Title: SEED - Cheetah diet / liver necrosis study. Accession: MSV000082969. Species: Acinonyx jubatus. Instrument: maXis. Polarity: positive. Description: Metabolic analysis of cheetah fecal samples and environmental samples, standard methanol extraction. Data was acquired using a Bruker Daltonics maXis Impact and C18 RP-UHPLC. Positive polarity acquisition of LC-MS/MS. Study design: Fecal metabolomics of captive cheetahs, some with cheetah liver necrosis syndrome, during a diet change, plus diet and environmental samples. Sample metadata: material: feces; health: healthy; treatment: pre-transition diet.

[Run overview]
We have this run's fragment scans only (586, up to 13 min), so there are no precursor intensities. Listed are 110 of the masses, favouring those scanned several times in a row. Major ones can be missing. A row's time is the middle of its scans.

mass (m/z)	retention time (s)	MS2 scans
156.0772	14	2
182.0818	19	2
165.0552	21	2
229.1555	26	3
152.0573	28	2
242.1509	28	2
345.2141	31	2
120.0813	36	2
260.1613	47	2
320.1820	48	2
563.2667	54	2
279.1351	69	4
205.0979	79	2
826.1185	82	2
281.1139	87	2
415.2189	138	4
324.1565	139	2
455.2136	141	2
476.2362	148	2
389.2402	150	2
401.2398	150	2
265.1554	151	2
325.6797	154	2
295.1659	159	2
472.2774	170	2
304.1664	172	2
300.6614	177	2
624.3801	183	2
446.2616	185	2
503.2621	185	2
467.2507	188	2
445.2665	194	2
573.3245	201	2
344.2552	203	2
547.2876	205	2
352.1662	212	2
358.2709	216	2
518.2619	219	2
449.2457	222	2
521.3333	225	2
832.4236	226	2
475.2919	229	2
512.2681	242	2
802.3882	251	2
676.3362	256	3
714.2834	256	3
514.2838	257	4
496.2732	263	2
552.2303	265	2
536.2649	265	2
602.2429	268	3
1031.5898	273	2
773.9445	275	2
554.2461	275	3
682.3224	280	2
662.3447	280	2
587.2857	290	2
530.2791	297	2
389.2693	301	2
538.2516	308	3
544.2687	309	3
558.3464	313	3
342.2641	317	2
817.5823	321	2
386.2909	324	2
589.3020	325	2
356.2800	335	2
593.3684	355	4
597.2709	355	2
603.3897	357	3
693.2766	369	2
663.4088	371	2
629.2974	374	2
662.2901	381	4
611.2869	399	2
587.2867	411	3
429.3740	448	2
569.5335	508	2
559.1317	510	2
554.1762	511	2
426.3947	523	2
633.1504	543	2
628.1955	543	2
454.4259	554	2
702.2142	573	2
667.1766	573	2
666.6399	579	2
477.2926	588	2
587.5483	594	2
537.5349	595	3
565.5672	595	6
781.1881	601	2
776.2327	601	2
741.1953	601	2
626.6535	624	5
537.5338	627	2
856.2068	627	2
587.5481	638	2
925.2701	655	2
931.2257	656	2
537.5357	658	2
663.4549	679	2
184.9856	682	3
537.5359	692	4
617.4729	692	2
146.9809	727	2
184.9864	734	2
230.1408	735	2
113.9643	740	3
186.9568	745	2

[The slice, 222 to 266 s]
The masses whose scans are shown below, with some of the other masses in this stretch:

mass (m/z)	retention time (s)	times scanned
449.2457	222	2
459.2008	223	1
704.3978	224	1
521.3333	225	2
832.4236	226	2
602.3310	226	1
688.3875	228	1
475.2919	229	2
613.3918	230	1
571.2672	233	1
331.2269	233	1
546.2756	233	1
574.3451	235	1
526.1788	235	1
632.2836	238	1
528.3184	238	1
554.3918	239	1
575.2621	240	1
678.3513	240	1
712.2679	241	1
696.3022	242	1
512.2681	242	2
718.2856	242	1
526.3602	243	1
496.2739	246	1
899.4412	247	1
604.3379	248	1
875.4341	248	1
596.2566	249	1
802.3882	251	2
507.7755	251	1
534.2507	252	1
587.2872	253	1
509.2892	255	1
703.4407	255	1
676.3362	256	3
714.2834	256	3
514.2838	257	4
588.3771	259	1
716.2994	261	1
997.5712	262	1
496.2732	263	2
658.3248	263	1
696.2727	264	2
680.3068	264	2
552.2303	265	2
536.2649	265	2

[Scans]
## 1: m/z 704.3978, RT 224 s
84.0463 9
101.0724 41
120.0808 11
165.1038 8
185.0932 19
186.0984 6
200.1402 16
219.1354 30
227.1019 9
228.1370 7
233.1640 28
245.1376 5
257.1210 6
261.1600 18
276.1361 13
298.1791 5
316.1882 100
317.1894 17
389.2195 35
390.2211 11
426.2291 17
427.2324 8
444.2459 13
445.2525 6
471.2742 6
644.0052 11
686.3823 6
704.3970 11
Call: Fragment formulas: 261.1600 C15H21N2O2+, 200.1402 C9H18N3O2+, 185.0932 C8H13N2O3+, 101.0724 C4H9N2O+. C34H54N7O9+; most likely C34H53N7O9 as [M+H]+. No structure assigned.

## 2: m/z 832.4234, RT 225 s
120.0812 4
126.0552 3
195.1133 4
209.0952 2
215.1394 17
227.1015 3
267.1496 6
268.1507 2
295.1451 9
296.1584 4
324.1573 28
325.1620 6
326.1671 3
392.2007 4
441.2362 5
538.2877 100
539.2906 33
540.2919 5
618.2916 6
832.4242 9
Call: Fragment formulas: 295.1451 C18H19N2O2+, 215.1394 C10H19N2O3+. C43H58N7O10+; most likely C43H57N7O10 as [M+H]+. No structure assigned. Class: Carboxylic acids and derivatives.
Possible structures for C43H57N7O10 [M+H]+ (probability):
CC(C)C(NC(=O)C1CCCN1C(=O)C(CCC(=O)O)NC(=O)C1CCCN1C(=O)C1CCCN1C(=O)C(Cc1ccccc1)NC(=O)C(N)Cc1ccccc1)C(=O)O (in silico), p=0.18
none of these, p=0.82

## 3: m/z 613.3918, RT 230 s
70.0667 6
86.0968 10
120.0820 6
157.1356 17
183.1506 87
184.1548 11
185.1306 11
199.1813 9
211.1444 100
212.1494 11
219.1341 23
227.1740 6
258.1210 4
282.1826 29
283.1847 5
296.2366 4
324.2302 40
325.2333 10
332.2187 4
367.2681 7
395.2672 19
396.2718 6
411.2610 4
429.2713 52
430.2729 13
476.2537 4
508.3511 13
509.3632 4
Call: By mass alone: 120.0820 C8H10N+, 86.0968 C5H12N+. Formula: undetermined. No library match.

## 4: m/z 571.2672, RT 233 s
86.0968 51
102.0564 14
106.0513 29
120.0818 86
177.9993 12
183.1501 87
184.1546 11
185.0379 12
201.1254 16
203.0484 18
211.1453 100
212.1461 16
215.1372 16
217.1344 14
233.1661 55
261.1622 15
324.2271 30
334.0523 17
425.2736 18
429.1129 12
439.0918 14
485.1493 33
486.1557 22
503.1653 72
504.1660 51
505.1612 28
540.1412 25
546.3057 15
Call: By mass alone: 120.0818 C8H10N+, 102.0564 C4H8NO2+, 86.0968 C5H12N+. Commonly read as 120.0818 (phenylalanine immonium), 86.0968 (leucine or isoleucine immonium), though other structures fit. Formula: undetermined. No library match.

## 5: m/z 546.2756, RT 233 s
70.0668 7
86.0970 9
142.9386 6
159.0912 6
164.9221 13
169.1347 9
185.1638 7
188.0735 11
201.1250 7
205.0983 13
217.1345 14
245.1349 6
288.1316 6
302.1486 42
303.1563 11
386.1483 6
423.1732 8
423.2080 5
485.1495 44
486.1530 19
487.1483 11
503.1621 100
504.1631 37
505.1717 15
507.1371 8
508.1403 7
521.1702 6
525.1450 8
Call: By mass alone: 86.0970 C5H12N+. Formula: undetermined. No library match.

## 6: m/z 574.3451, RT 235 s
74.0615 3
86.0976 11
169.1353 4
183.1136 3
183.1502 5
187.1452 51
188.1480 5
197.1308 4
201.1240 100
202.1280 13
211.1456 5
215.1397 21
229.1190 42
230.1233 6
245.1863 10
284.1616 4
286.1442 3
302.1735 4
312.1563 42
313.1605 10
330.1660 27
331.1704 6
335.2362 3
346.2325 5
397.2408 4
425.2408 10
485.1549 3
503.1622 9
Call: C26H48N5O9+; most likely C26H47N5O9 as [M+H]+. No structure assigned. Class: Carboxylic acids and derivatives.

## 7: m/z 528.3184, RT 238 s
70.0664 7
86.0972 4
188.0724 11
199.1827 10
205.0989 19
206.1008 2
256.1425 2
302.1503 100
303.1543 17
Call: Peaks explained: 302.1503 C16H20N3O3+, 205.0989 C11H13N2O2+, 188.0724 C11H10NO2+. C28H42N5O5+; most likely C28H41N5O5 as [M+H]+. No structure assigned.

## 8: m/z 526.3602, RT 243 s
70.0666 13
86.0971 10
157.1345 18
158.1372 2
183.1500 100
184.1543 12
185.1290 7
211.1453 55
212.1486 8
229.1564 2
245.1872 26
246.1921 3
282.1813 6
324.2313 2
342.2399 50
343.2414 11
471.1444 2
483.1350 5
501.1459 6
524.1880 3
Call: Fragment formulas: 211.1453 C11H19N2O2+, 183.1500 C10H19N2O+. C26H48N5O6+; most likely C26H47N5O6 as [M+H]+. No structure assigned.

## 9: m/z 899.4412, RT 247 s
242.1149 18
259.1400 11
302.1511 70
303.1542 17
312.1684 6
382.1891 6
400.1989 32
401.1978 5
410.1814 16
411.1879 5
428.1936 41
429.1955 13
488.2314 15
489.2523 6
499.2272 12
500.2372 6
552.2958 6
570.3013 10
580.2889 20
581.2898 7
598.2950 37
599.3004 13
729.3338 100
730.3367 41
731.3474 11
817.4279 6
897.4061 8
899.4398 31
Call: Assigned product ions: 817.4279 C42H57N8O9+, 302.1511 C16H20N3O3+. C45H59N10O10+; most likely C45H58N10O10 as [M+H]+. No structure assigned.

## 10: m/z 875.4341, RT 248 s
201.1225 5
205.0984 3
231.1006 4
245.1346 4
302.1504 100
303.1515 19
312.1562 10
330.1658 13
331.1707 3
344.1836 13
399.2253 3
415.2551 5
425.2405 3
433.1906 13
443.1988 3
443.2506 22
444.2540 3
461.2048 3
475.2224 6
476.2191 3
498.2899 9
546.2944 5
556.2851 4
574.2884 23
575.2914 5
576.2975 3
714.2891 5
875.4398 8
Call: Ion formula probably C41H63N8O11S+.

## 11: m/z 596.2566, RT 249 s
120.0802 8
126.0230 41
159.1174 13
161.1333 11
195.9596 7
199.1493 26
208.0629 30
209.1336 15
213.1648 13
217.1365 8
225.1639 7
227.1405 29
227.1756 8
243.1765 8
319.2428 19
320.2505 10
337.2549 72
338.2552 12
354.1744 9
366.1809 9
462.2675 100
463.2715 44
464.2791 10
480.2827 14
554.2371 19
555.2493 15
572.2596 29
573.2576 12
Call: Fragment formulas: 319.2428 C24H31+, 209.1336 C16H17+, 208.0629 C10H10NO4+, 199.1493 C15H19+, 159.1174 C12H15+, 126.0230 C2H8NO3S+. Tentatively 3-Sulfocholyltaurine, CC(CCC(=O)NCCS(=O)(=O)O)C1CCC2C3C(O)CC4CC(OS(=O)(=O)O)CCC4(C)C3CC(O)C12C or a related isomer (C26H45NO10S2, [M+H]+). Class: Steroids and steroid derivatives.
Possible structures for C26H45NO10S2 [M+H]+ (probability):
3-Sulfocholyltaurine, CC(CCC(=O)NCCS(=O)(=O)O)C1CCC2C3C(O)CC4CC(OS(=O)(=O)O)CCC4(C)C3CC(O)C12C, p=0.40
CC(CCC(=O)NCCS(=O)(=O)O)C1CCC2C3C(OS(=O)(=O)O)CC4CC(O)CCC4(C)C3CC(O)C12C, p=0.13
CC(CCC(=O)NCCS(=O)(=O)O)C1CCC2C3C(OS(=O)(=O)O)C(O)C4CC(O)CCC4(C)C3CCC12C, p=0.06
none of these, p=0.41

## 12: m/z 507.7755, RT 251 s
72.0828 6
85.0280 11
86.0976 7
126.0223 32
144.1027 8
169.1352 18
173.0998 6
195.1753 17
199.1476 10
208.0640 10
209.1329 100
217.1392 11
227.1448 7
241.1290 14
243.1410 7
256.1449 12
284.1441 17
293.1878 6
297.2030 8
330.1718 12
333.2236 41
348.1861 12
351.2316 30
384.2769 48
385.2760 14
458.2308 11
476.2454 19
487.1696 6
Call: By mass alone: 169.1352 C9H17N2O+, 86.0976 C5H12N+. Formula: undetermined. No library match.

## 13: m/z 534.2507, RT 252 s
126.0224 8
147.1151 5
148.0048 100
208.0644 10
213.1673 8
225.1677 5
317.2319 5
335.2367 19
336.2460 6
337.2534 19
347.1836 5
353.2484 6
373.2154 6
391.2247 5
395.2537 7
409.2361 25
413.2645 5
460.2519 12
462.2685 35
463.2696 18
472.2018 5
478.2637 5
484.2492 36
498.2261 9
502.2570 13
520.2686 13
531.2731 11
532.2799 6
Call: Mass differences fit C2H2O3 to 460.2519. Fragment formulas: 409.2361 C24H34NaO4+, 213.1673 C13H25S+, 208.0644 C7H14NO4S+. C26H41NNaO7S+; most likely C26H41NO7S as [M+Na]+. No structure assigned.
Possible structures for C26H41NO7S [M+Na]+ (probability):
CC(CCC(=O)NCCS(=O)(=O)O)C1CCC2C3C(=O)CC4CC(O)CCC4(C)C3CC(=O)C12C (in silico), p=0.10
none of these, p=0.90

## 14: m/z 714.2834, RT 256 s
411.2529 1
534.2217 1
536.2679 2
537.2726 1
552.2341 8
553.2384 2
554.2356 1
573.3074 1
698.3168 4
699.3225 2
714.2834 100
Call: Mass differences fit C6H10O5 to 552.2341, C6H12O6 to 534.2217. Formula: undetermined. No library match.

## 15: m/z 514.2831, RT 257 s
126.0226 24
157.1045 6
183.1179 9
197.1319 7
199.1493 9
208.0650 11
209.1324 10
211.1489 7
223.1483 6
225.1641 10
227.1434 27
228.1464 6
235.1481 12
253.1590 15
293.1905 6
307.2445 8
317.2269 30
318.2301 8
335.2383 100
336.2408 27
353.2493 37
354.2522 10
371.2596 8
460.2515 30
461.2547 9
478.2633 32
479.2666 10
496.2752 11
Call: Mass differences fit H2O to 496.2752, 2 H2O to 478.2633, 3 H2O to 460.2515. Likely 7-oxo-taurodeoxycholate, CC(CCC(=O)NCCS(=O)(=O)O)C1CCC2C3C(=O)CC4CC(O)CCC4(C)C3CC(O)C12C (C26H43NO7S, [M+H]+). Class: Steroids and steroid derivatives.
Possible structures for C26H43NO7S [M+H]+ (probability):
7-oxo-taurodeoxycholate, CC(CCC(=O)NCCS(=O)(=O)O)C1CCC2C3C(=O)CC4CC(O)CCC4(C)C3CC(O)C12C, p=0.70
none of these, p=0.30

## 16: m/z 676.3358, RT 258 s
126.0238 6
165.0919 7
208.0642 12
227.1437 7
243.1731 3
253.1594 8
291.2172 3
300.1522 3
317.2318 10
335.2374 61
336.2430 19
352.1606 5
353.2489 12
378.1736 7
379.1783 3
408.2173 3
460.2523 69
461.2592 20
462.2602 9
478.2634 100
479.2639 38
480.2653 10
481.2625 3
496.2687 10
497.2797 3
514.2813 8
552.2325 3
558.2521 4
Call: Assigned product ions: 353.2489 C24H33O2+, 335.2374 C24H31O+. C32H54NO12S+; most likely C32H53NO12S as [M+H]+. No structure assigned. Class: Steroids and steroid derivatives.

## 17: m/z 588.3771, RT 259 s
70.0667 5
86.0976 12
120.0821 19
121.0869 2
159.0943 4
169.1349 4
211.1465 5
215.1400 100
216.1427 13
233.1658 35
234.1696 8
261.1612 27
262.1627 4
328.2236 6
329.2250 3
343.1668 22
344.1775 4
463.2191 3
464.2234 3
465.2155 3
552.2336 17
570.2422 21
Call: Peaks explained: 233.1658 C14H21N2O+, 215.1400 C10H19N2O3+. C31H50N5O6+; most likely C31H49N5O6 as [M+H]+. No structure assigned.
Possible structures for C31H49N5O6 [M+H]+ (probability):
CCC(C)C(NC(=O)C(N)Cc1ccccc1)C(=O)NC(C(=O)N1CCCC1C(=O)NC(C(=O)O)C(C)C)C(C)CC (in silico), p=0.08
CC(C)CC(NC(=O)C(N)Cc1ccccc1)C(=O)NC(CC(C)C)C(=O)N1CCCC1C(=O)NC(C(=O)O)C(C)C (in silico), p=0.03
none of these, p=0.89

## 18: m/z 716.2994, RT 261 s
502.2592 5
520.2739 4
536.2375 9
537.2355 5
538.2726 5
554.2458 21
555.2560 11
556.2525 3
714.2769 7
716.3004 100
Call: Mass differences fit C6H10O5 to 554.2458, C6H12O6 to 536.2375. Formula: undetermined. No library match.

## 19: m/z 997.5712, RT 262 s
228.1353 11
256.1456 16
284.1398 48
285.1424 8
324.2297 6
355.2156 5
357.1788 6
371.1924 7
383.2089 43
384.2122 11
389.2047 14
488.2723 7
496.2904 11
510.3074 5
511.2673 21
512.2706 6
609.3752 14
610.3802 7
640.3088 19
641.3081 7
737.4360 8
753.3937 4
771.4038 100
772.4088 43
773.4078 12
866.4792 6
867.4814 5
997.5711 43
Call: Assigned product ions: 324.2297 C17H30N3O3+, 256.1456 C15H18N3O+, 228.1353 C10H18N3O3+. Ion formula probably C49H77N10O12+.

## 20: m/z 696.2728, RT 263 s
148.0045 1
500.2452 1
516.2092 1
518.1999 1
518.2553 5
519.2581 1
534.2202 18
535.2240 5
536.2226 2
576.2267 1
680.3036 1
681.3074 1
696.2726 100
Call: Mass differences fit C6H10O5 to 534.2202. Tentative formulas, best first: C29H46NO18+, score 0.38. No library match.

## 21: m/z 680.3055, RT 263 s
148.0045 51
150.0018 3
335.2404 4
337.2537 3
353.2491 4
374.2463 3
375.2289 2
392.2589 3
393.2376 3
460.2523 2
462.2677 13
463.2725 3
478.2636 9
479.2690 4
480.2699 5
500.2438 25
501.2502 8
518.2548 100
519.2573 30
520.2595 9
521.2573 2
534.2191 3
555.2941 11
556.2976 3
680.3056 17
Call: Mass differences fit C6H10O5 to 518.2548, C6H12O6 to 500.2438. Ion formula probably C32H51NNaO11S+.

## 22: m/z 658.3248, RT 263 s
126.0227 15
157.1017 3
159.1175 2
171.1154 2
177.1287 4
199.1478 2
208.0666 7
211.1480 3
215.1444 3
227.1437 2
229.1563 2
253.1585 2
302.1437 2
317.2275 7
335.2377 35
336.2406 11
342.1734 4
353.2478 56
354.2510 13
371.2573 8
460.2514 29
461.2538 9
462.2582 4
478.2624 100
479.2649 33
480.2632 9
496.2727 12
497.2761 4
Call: Mass differences fit C6H10O5 to 496.2727, C6H12O6 to 478.2624. C32H52NO11S+; most likely C32H51NO11S as [M+H]+. No structure assigned.
Possible structures for C32H51NO11S [M+H]+ (probability):
CC(CCC(=O)NCCS(=O)(=O)O)C1CCC2C3C(OC4OC(CO)C(O)C(O)C4O)CC4=CC(=O)CCC4(C)C3CCC12C (in silico), p=0.15
none of these, p=0.85

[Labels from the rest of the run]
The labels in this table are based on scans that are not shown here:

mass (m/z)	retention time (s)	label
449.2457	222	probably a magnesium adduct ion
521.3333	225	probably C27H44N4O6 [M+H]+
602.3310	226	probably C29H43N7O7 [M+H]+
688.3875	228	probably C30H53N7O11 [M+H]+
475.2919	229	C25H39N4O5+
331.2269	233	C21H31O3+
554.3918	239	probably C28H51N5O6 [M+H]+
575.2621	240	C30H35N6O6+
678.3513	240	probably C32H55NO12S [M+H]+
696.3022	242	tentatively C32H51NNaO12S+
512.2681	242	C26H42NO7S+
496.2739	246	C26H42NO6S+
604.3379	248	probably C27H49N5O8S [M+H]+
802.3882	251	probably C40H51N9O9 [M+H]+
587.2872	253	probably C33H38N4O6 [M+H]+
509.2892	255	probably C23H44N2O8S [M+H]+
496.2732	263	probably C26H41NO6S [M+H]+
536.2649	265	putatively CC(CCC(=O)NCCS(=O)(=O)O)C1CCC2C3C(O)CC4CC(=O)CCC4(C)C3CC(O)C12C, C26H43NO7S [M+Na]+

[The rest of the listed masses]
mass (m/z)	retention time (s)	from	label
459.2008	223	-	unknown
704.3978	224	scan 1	probably C34H53N7O9 [M+H]+
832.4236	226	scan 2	probably C43H57N7O10 [M+H]+
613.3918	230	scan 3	unknown
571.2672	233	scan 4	unknown
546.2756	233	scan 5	unknown
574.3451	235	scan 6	probably C26H47N5O9 [M+H]+
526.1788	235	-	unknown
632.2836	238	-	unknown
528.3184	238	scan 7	probably C28H41N5O5 [M+H]+
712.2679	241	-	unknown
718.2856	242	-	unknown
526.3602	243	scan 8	probably C26H47N5O6 [M+H]+
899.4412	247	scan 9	probably C45H58N10O10 [M+H]+
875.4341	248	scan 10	tentatively C41H63N8O11S+
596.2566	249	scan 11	tentatively 3-Sulfocholyltaurine or an isomer, C26H45NO10S2 [M+H]+
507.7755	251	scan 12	unknown
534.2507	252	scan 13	probably C26H41NO7S [M+Na]+
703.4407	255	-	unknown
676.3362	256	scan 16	probably C32H53NO12S [M+H]+
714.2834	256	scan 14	unknown
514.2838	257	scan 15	likely 7-oxo-taurodeoxycholate, C26H43NO7S [M+H]+
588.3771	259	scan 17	probably C31H49N5O6 [M+H]+
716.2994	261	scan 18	unknown
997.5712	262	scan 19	tentatively C49H77N10O12+
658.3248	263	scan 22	probably C32H51NO11S [M+H]+
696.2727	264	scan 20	unknown
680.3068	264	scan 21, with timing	probably [M+Na]+ of the molecule that gives 658.3248 (C32H51NO11S)
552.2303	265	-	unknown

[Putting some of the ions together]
- At 263 s, 2 masses probably come from one molecule, C32H51NO11S: 658.3248 [M+H]+ and 680.3068 [M+Na]+.